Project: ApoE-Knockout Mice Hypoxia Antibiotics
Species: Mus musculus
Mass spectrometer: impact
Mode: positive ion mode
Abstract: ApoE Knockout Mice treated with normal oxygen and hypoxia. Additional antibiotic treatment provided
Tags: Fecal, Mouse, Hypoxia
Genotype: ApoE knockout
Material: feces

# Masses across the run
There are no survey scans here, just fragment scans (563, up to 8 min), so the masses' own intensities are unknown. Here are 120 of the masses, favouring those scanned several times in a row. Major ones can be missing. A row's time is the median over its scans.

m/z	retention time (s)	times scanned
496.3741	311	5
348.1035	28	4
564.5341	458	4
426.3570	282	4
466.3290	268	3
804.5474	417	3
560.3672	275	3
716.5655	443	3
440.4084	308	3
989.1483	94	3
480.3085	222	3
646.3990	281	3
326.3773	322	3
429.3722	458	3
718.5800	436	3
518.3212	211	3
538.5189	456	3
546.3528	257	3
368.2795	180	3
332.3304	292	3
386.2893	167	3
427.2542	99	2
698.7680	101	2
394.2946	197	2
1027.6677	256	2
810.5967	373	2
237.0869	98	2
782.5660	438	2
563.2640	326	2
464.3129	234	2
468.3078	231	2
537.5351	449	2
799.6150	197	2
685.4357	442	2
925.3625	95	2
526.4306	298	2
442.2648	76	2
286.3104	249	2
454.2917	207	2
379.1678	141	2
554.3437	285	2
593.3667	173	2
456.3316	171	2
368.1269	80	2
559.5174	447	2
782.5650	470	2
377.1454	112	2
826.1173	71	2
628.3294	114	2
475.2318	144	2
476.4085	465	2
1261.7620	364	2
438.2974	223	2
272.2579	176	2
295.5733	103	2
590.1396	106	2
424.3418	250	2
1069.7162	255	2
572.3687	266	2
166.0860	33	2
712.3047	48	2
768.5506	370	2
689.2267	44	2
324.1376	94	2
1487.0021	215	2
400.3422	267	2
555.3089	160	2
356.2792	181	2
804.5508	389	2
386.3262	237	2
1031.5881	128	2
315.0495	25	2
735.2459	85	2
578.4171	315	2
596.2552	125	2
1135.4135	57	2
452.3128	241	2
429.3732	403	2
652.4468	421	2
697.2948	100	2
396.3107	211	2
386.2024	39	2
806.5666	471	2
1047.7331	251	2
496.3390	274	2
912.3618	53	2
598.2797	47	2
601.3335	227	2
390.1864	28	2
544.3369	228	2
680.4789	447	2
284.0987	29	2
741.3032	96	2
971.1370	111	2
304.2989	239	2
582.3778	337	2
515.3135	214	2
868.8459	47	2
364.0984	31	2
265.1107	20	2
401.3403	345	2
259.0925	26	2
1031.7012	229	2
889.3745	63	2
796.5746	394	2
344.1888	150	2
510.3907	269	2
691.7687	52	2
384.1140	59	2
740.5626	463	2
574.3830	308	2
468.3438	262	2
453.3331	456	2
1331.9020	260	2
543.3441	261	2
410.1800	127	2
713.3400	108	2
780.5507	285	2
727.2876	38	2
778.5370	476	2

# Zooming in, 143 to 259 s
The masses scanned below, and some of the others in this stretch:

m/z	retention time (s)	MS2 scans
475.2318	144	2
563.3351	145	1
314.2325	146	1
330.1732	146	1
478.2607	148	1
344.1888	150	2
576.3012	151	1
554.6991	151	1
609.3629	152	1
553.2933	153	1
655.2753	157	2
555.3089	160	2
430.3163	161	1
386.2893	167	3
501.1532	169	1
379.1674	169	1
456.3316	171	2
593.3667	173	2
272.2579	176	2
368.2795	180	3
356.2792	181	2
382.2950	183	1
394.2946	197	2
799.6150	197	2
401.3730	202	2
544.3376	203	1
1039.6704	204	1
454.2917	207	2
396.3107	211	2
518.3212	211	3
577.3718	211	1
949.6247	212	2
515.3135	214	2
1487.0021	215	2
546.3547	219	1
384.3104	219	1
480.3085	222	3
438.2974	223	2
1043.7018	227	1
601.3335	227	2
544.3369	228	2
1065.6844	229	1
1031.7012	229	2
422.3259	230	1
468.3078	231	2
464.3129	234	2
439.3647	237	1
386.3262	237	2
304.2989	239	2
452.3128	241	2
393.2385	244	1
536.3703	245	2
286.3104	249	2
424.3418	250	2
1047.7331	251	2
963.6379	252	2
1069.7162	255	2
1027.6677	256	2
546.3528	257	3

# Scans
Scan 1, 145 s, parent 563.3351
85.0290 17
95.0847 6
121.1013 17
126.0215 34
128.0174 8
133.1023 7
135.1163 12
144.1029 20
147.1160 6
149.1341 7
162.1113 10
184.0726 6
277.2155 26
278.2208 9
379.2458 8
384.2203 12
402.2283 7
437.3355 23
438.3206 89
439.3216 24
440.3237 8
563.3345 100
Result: Tentative composition C27H51N2O8S+.
Peak assignments:
85.0290: C4H5O2+
95.0847: C7H11+
121.1013: C9H13+
126.0215: C2H8NO3S+
135.1163: C10H15+
147.1160: C11H15+
277.2155: C18H29O2+
379.2458: C22H35O5+
384.2203: C20H34NO4S+ (C7H17NO4 lost)
437.3355: C25H45N2O4+ (C2H6O4S lost)
438.3206: C25H44NO5+ (C2H7NO3S lost)
563.3345: precursor
Structure candidates for C27H50N2O8S [M+H]+, most likely first:
C[N+](C)(C)CC(CC(=O)[O-])OC(=O)CCCCCCCC=CCCCCCCCC(=O)NCCS(=O)(=O)O (in silico): 18%
not listed: 82%

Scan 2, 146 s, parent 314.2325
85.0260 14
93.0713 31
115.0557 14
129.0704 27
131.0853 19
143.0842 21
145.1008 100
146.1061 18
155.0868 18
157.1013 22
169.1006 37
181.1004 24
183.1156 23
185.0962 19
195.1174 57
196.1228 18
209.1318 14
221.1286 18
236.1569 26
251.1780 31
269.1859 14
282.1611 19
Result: Ion formula C17H32NO4+; adduct and structure open. A better scan would help confirm this.

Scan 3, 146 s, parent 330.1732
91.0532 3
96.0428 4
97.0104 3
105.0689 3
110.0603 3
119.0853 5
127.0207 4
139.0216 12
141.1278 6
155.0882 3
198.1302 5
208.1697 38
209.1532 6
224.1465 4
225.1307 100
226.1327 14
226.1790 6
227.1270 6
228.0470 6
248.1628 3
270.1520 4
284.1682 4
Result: Tentative composition C16H28NO4S+. A better scan would help confirm this.
Peak assignments:
119.0853: C9H11+
127.0207: C6H7OS+
139.0216: C7H7OS+ (C9H21NO3 lost)
141.1278: C9H17O+ (C7H11NO3S lost)
198.1302: C11H20NS+ (C5H8O4 lost)
208.1697: C13H22NO+ (C3H6O3S lost)
209.1532: C13H21O2+ (C3H7NO2S lost)
224.1465: C13H22NS+ (C3H6O4 lost)
225.1307: C13H21OS+ (C3H7NO3 lost)
226.1790: C13H24NO2+ (C3H4O2S lost)
227.1270: C12H19O4+ (C4H9NS lost)
270.1520: C14H24NO2S+ (C2H4O2 lost)

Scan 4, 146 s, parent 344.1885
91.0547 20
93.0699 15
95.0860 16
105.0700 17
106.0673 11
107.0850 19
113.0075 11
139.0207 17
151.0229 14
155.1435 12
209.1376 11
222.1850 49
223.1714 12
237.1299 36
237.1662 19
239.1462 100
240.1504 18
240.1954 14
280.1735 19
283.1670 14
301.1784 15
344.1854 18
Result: Tentative composition C17H30NO4S+.
Peak assignments:
91.0547: C7H7+
93.0699: C7H9+
95.0860: C7H11+
105.0700: C8H9+
107.0850: C8H11+
139.0207: C7H7OS+
155.1435: C10H19O+ (C7H11NO3S lost)
222.1850: C14H24NO+ (C3H6O3S lost)
237.1299: C14H21OS+ (C3H9NO3 lost)
237.1662: C15H25S+ (C2H5NO4 lost)
239.1462: C14H23OS+ (C3H7NO3 lost)
240.1954: C14H26NO2+ (C3H4O2S lost)
280.1735: C16H26NOS+ (CH2O2 + H2O lost)
344.1854: precursor

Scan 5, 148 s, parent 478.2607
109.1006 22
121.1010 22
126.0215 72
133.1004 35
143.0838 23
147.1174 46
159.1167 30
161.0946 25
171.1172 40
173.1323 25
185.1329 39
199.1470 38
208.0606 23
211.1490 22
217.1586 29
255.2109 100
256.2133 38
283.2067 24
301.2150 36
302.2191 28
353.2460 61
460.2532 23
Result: Tentative composition C26H40NO5S+.
Peak assignments:
109.1006: C8H13+
121.1010: C9H13+
126.0215: C2H8NO3S+
133.1004: C10H13+
147.1174: C11H15+
159.1167: C12H15+
171.1172: C13H15+
173.1323: C13H17+
185.1329: C14H17+
199.1470: C15H19+
208.0606: C10H10NO4+
211.1490: C16H19+
217.1586: C15H21O+
255.2109: C19H27+
283.2067: C20H27O+ (C6H13NO4S lost)
301.2150: C20H29O2+ (C6H11NO3S lost)
353.2460: C24H33O2+ (C2H7NO3S lost)
460.2532: C26H38NO4S+ (H2O lost)

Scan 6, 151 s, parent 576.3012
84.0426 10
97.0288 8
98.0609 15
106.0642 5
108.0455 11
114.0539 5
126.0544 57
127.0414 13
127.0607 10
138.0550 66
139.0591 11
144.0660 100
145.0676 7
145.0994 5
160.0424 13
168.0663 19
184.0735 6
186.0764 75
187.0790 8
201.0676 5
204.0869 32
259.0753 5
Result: Tentative composition C27H46NO12+.
Peak assignments:
97.0288: C5H5O2+
98.0609: C5H8NO+
106.0642: C7H8N+
114.0539: C5H8NO2+
126.0544: C6H8NO2+
127.0414: C9H5N+•
138.0550: C7H8NO2+
144.0660: C6H10NO3+
168.0663: C8H10NO3+
186.0764: C8H12NO4+
204.0869: C8H14NO5+
259.0753: C18H11O2+

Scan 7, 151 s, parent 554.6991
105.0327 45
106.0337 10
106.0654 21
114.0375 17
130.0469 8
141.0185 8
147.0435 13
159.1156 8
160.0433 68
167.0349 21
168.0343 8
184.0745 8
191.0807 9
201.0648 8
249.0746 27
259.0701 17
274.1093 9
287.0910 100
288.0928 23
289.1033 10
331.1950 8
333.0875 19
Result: By mass alone: 141.0185 C6H5O4+, 106.0654 C7H8N+.

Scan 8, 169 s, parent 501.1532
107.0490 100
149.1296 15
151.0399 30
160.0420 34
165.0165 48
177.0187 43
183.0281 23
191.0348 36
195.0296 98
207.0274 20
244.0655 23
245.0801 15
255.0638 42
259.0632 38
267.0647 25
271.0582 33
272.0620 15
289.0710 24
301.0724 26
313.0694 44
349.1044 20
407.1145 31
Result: Unknown.

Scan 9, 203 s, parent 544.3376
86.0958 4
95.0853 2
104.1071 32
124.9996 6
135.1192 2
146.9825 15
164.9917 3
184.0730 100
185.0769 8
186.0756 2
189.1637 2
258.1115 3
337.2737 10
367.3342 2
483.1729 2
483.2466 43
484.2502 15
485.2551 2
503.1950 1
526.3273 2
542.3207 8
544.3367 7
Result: Likely the lipid LPC 20:4 (C28H50NO7P, [M+H]+).
Peak assignments:
104.1071: C5H14NO+
124.9996: C2H6O4P+
184.0730: C5H15NO4P+
337.2737: C21H37O3+
544.3367: precursor

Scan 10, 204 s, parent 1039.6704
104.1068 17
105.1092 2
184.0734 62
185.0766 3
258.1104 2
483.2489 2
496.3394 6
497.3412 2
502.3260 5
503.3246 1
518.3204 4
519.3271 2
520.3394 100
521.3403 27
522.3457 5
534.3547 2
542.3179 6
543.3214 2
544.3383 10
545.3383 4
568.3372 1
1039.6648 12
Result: Tentative composition C52H101N2O14P2+. Some main peaks are unassigned, so the spectrum may be mixed.

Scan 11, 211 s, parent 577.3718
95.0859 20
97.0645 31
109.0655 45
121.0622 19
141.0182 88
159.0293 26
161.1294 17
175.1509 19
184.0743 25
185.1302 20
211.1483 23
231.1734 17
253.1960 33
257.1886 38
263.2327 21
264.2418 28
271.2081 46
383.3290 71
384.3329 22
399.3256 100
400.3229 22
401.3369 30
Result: Tentative composition C33H53O8+.

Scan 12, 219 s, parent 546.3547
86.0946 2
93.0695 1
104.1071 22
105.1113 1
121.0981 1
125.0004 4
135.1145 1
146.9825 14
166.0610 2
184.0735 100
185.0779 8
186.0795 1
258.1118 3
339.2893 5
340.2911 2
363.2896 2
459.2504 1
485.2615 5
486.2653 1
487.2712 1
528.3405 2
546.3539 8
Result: Likely the lipid LPC 20:3 (C28H52NO7P, [M+H]+).
Peak assignments:
104.1071: C5H14NO+
125.0004: C2H6O4P+
184.0735: C5H15NO4P+
339.2893: C21H39O3+
546.3539: precursor

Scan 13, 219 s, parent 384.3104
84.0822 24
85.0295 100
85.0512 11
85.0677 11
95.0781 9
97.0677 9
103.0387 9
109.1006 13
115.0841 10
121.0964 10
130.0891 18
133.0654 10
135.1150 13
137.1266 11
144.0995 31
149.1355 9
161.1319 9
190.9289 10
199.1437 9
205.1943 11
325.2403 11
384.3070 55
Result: By mass alone: 161.1319 C12H17+, 121.0964 C4H13N2O2+, 109.1006 C8H13+, 103.0387 C4H7O3+.

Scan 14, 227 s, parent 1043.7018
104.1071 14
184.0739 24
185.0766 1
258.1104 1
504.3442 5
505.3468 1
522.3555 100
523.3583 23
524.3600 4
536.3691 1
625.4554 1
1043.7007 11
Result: Ion formula C52H105N2O14P2+; adduct and structure open. Some main peaks are unassigned, so the spectrum may be mixed.

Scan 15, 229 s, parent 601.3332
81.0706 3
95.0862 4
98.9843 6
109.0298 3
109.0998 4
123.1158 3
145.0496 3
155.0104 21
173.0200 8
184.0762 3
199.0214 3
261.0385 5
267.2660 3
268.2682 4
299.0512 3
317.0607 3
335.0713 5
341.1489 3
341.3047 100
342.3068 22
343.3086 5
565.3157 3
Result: Likely the lipid LPI 18:0 (C27H53O12P, [M+H]+).
Peak assignments:
98.9843: H4O4P+
155.0104: C3H8O5P+
173.0200: C3H10O6P+
261.0385: C13H9O6+
341.3047: C21H41O3+

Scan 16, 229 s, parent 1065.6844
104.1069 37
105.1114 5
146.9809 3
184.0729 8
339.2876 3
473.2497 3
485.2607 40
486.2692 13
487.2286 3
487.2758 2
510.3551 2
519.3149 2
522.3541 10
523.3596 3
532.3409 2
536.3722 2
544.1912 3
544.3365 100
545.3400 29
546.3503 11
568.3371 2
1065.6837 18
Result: Ion formula C52H104N2NaO14P2+; adduct and structure open. Some main peaks are unassigned, so the spectrum may be mixed.

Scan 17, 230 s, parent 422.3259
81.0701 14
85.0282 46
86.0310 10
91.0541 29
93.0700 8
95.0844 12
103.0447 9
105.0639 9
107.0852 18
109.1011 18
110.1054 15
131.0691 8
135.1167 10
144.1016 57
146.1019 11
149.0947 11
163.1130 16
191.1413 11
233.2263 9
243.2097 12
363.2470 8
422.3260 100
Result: Tentative composition C25H44NO4+.
Peak assignments:
81.0701: C6H9+
85.0282: C4H5O2+
91.0541: C7H7+
93.0700: C7H9+
107.0852: C8H11+
109.1011: C8H13+
135.1167: C10H15+
144.1016: C7H14NO2+
233.2263: C17H29+ (C8H15NO4 lost)
243.2097: C18H27+ (C7H17NO4 lost)
422.3260: precursor

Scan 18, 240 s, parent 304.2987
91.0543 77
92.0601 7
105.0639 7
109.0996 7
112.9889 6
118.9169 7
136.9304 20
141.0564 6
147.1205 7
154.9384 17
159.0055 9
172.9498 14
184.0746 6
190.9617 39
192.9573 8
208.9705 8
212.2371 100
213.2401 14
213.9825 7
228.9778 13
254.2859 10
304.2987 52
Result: Tentatively Benzododecinium, CCCCCCCCCCCC[N+](C)(C)Cc1ccccc1 or a related isomer (C21H38N, [M]+). Class: Benzene and substituted derivatives.
Peak assignments:
91.0543: C7H7+
212.2371: C14H30N+ (C7H8 lost)
304.2987: precursor

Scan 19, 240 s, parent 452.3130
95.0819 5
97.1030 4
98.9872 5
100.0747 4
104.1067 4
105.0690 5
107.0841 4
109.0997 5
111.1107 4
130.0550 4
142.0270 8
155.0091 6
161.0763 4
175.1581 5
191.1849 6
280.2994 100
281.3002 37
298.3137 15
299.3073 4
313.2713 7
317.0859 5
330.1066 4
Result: Tentatively the lipid LPE O-17:1 (C22H46NO6P, [M+H]+). A better scan would help confirm this.
Peak assignments:
100.0747: C5H10NO+
104.1067: C5H14NO+
105.0690: C8H9+
142.0270: C2H9NO4P+
280.2994: C19H38N+ (C3H9O6P lost)

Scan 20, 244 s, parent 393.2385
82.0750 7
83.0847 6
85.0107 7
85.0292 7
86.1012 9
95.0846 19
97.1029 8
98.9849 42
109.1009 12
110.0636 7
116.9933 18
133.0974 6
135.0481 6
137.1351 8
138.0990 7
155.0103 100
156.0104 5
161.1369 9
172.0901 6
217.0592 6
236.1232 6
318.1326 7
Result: C19H38O6P+; most likely C19H37O6P as [M+H]+. No structure assigned. A better scan would help confirm this.
Peak assignments:
83.0847: C6H11+
85.0292: C4H5O2+
95.0846: C7H11+
98.9849: H4O4P+
109.1009: C8H13+
155.0103: C3H8O5P+
Structure candidates for C19H37O6P [M+H]+, most likely first:
CPA(16:0/0:0), CCCCCCCCCCCCCCCC(=O)OCC1COP(=O)(O)O1: 28%
not listed: 72%

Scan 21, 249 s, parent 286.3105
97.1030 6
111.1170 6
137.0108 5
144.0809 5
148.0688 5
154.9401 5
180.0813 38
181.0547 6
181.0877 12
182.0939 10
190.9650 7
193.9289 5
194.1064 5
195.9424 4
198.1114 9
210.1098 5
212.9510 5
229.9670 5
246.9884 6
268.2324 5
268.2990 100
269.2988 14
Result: Tentatively the lipid SPB 18:0;O (C18H39NO, [M+H]+).
Peak assignments:
111.1170: C8H15+
268.2990: C18H38N+ (H2O lost)

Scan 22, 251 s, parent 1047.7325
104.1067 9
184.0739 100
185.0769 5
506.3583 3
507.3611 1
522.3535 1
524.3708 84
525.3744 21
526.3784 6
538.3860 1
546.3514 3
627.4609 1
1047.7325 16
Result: Tentative composition C52H109N2O14P2+.

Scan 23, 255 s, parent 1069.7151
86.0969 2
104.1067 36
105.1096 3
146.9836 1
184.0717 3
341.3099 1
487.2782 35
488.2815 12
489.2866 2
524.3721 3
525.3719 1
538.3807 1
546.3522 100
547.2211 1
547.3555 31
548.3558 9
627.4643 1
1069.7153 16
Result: Ion formula C52H108N2NaO14P2+; adduct and structure open. Some main peaks are unassigned, so the spectrum may be mixed.

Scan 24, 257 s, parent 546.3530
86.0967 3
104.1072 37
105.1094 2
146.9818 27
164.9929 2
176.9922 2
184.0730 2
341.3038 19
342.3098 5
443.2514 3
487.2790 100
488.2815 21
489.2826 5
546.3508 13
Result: LPC 18:0, C26H54NO7P, [M+Na]+ (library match). Class: lysophosphatidylcholine.
Peak assignments:
86.0967: C5H12N+
104.1072: C5H14NO+
146.9818: C2H5NaO4P+
341.3038: C21H41O3+
487.2790: C23H45NaO7P+ (C3H9N lost)
546.3508: precursor

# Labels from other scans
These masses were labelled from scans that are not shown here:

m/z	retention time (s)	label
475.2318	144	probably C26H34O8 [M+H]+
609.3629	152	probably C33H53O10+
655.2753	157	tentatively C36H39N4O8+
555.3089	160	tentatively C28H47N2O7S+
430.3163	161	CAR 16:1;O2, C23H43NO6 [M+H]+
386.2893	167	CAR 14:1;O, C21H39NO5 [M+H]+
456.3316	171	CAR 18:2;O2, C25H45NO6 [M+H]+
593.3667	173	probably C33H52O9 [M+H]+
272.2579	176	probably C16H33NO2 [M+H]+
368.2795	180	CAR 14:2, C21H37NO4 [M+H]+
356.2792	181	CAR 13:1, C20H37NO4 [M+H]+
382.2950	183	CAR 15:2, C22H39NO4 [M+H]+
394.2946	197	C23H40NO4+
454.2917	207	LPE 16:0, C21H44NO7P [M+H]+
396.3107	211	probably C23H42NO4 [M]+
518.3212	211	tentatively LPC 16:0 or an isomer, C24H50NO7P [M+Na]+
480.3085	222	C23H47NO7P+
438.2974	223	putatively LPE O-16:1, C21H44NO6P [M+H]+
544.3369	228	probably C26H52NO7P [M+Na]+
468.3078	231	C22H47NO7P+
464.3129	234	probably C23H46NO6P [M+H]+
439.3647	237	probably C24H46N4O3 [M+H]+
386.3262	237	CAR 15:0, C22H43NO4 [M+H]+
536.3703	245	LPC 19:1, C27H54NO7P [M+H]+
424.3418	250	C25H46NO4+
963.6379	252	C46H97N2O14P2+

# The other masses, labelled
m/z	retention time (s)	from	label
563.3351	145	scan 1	tentatively C27H51N2O8S+
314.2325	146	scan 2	probably C17H32NO4+
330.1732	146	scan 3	tentatively C16H28NO4S+
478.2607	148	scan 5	tentatively C26H40NO5S+
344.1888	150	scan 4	tentatively C17H30NO4S+
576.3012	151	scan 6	tentatively C27H46NO12+
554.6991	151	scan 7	not assigned
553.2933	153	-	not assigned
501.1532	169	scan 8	not assigned
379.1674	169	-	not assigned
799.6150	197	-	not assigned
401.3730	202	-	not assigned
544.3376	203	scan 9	likely LPC 20:4, C28H50NO7P [M+H]+
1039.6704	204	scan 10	tentatively C52H101N2O14P2+ (the spectrum may be mixed)
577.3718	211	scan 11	tentatively C33H53O8+
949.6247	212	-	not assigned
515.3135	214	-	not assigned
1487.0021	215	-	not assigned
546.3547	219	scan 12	likely LPC 20:3, C28H52NO7P [M+H]+
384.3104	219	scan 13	not assigned
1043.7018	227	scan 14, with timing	probably [2M+H]+ of the molecule that gives 544.3369 (C26H52NO7P)
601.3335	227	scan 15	likely LPI 18:0, C27H53O12P [M+H]+
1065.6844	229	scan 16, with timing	probably [2M+Na]+ of the molecule that gives 544.3369 (C26H52NO7P)
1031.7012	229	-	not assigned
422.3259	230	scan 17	tentatively C25H44NO4+
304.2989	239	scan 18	tentatively Benzododecinium or an isomer, C21H38N [M]+, usually a lab contaminant
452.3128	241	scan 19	tentatively LPE O-17:1, C22H46NO6P [M+H]+
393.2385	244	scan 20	probably C19H37O6P [M+H]+
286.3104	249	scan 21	tentatively SPB 18:0;O, C18H39NO [M+H]+
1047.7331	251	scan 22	tentatively C52H109N2O14P2+
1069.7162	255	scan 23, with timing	probably [2M+Na]+ of the molecule that gives 546.3528 (putatively LPC 18:0)
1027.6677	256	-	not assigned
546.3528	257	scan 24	putatively LPC 18:0, C26H54NO7P [M+Na]+

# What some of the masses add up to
- At 228 s, 3 masses probably come from one molecule, C26H52NO7P: 544.3369 [M+Na]+, 1043.7018 [2M+H]+ and 1065.6844 [2M+Na]+.
- At 257 s, 2 masses probably come from one molecule, putatively LPC 18:0 (C26H54NO7P): 546.3528 [M+Na]+ and 1069.7162 [2M+Na]+.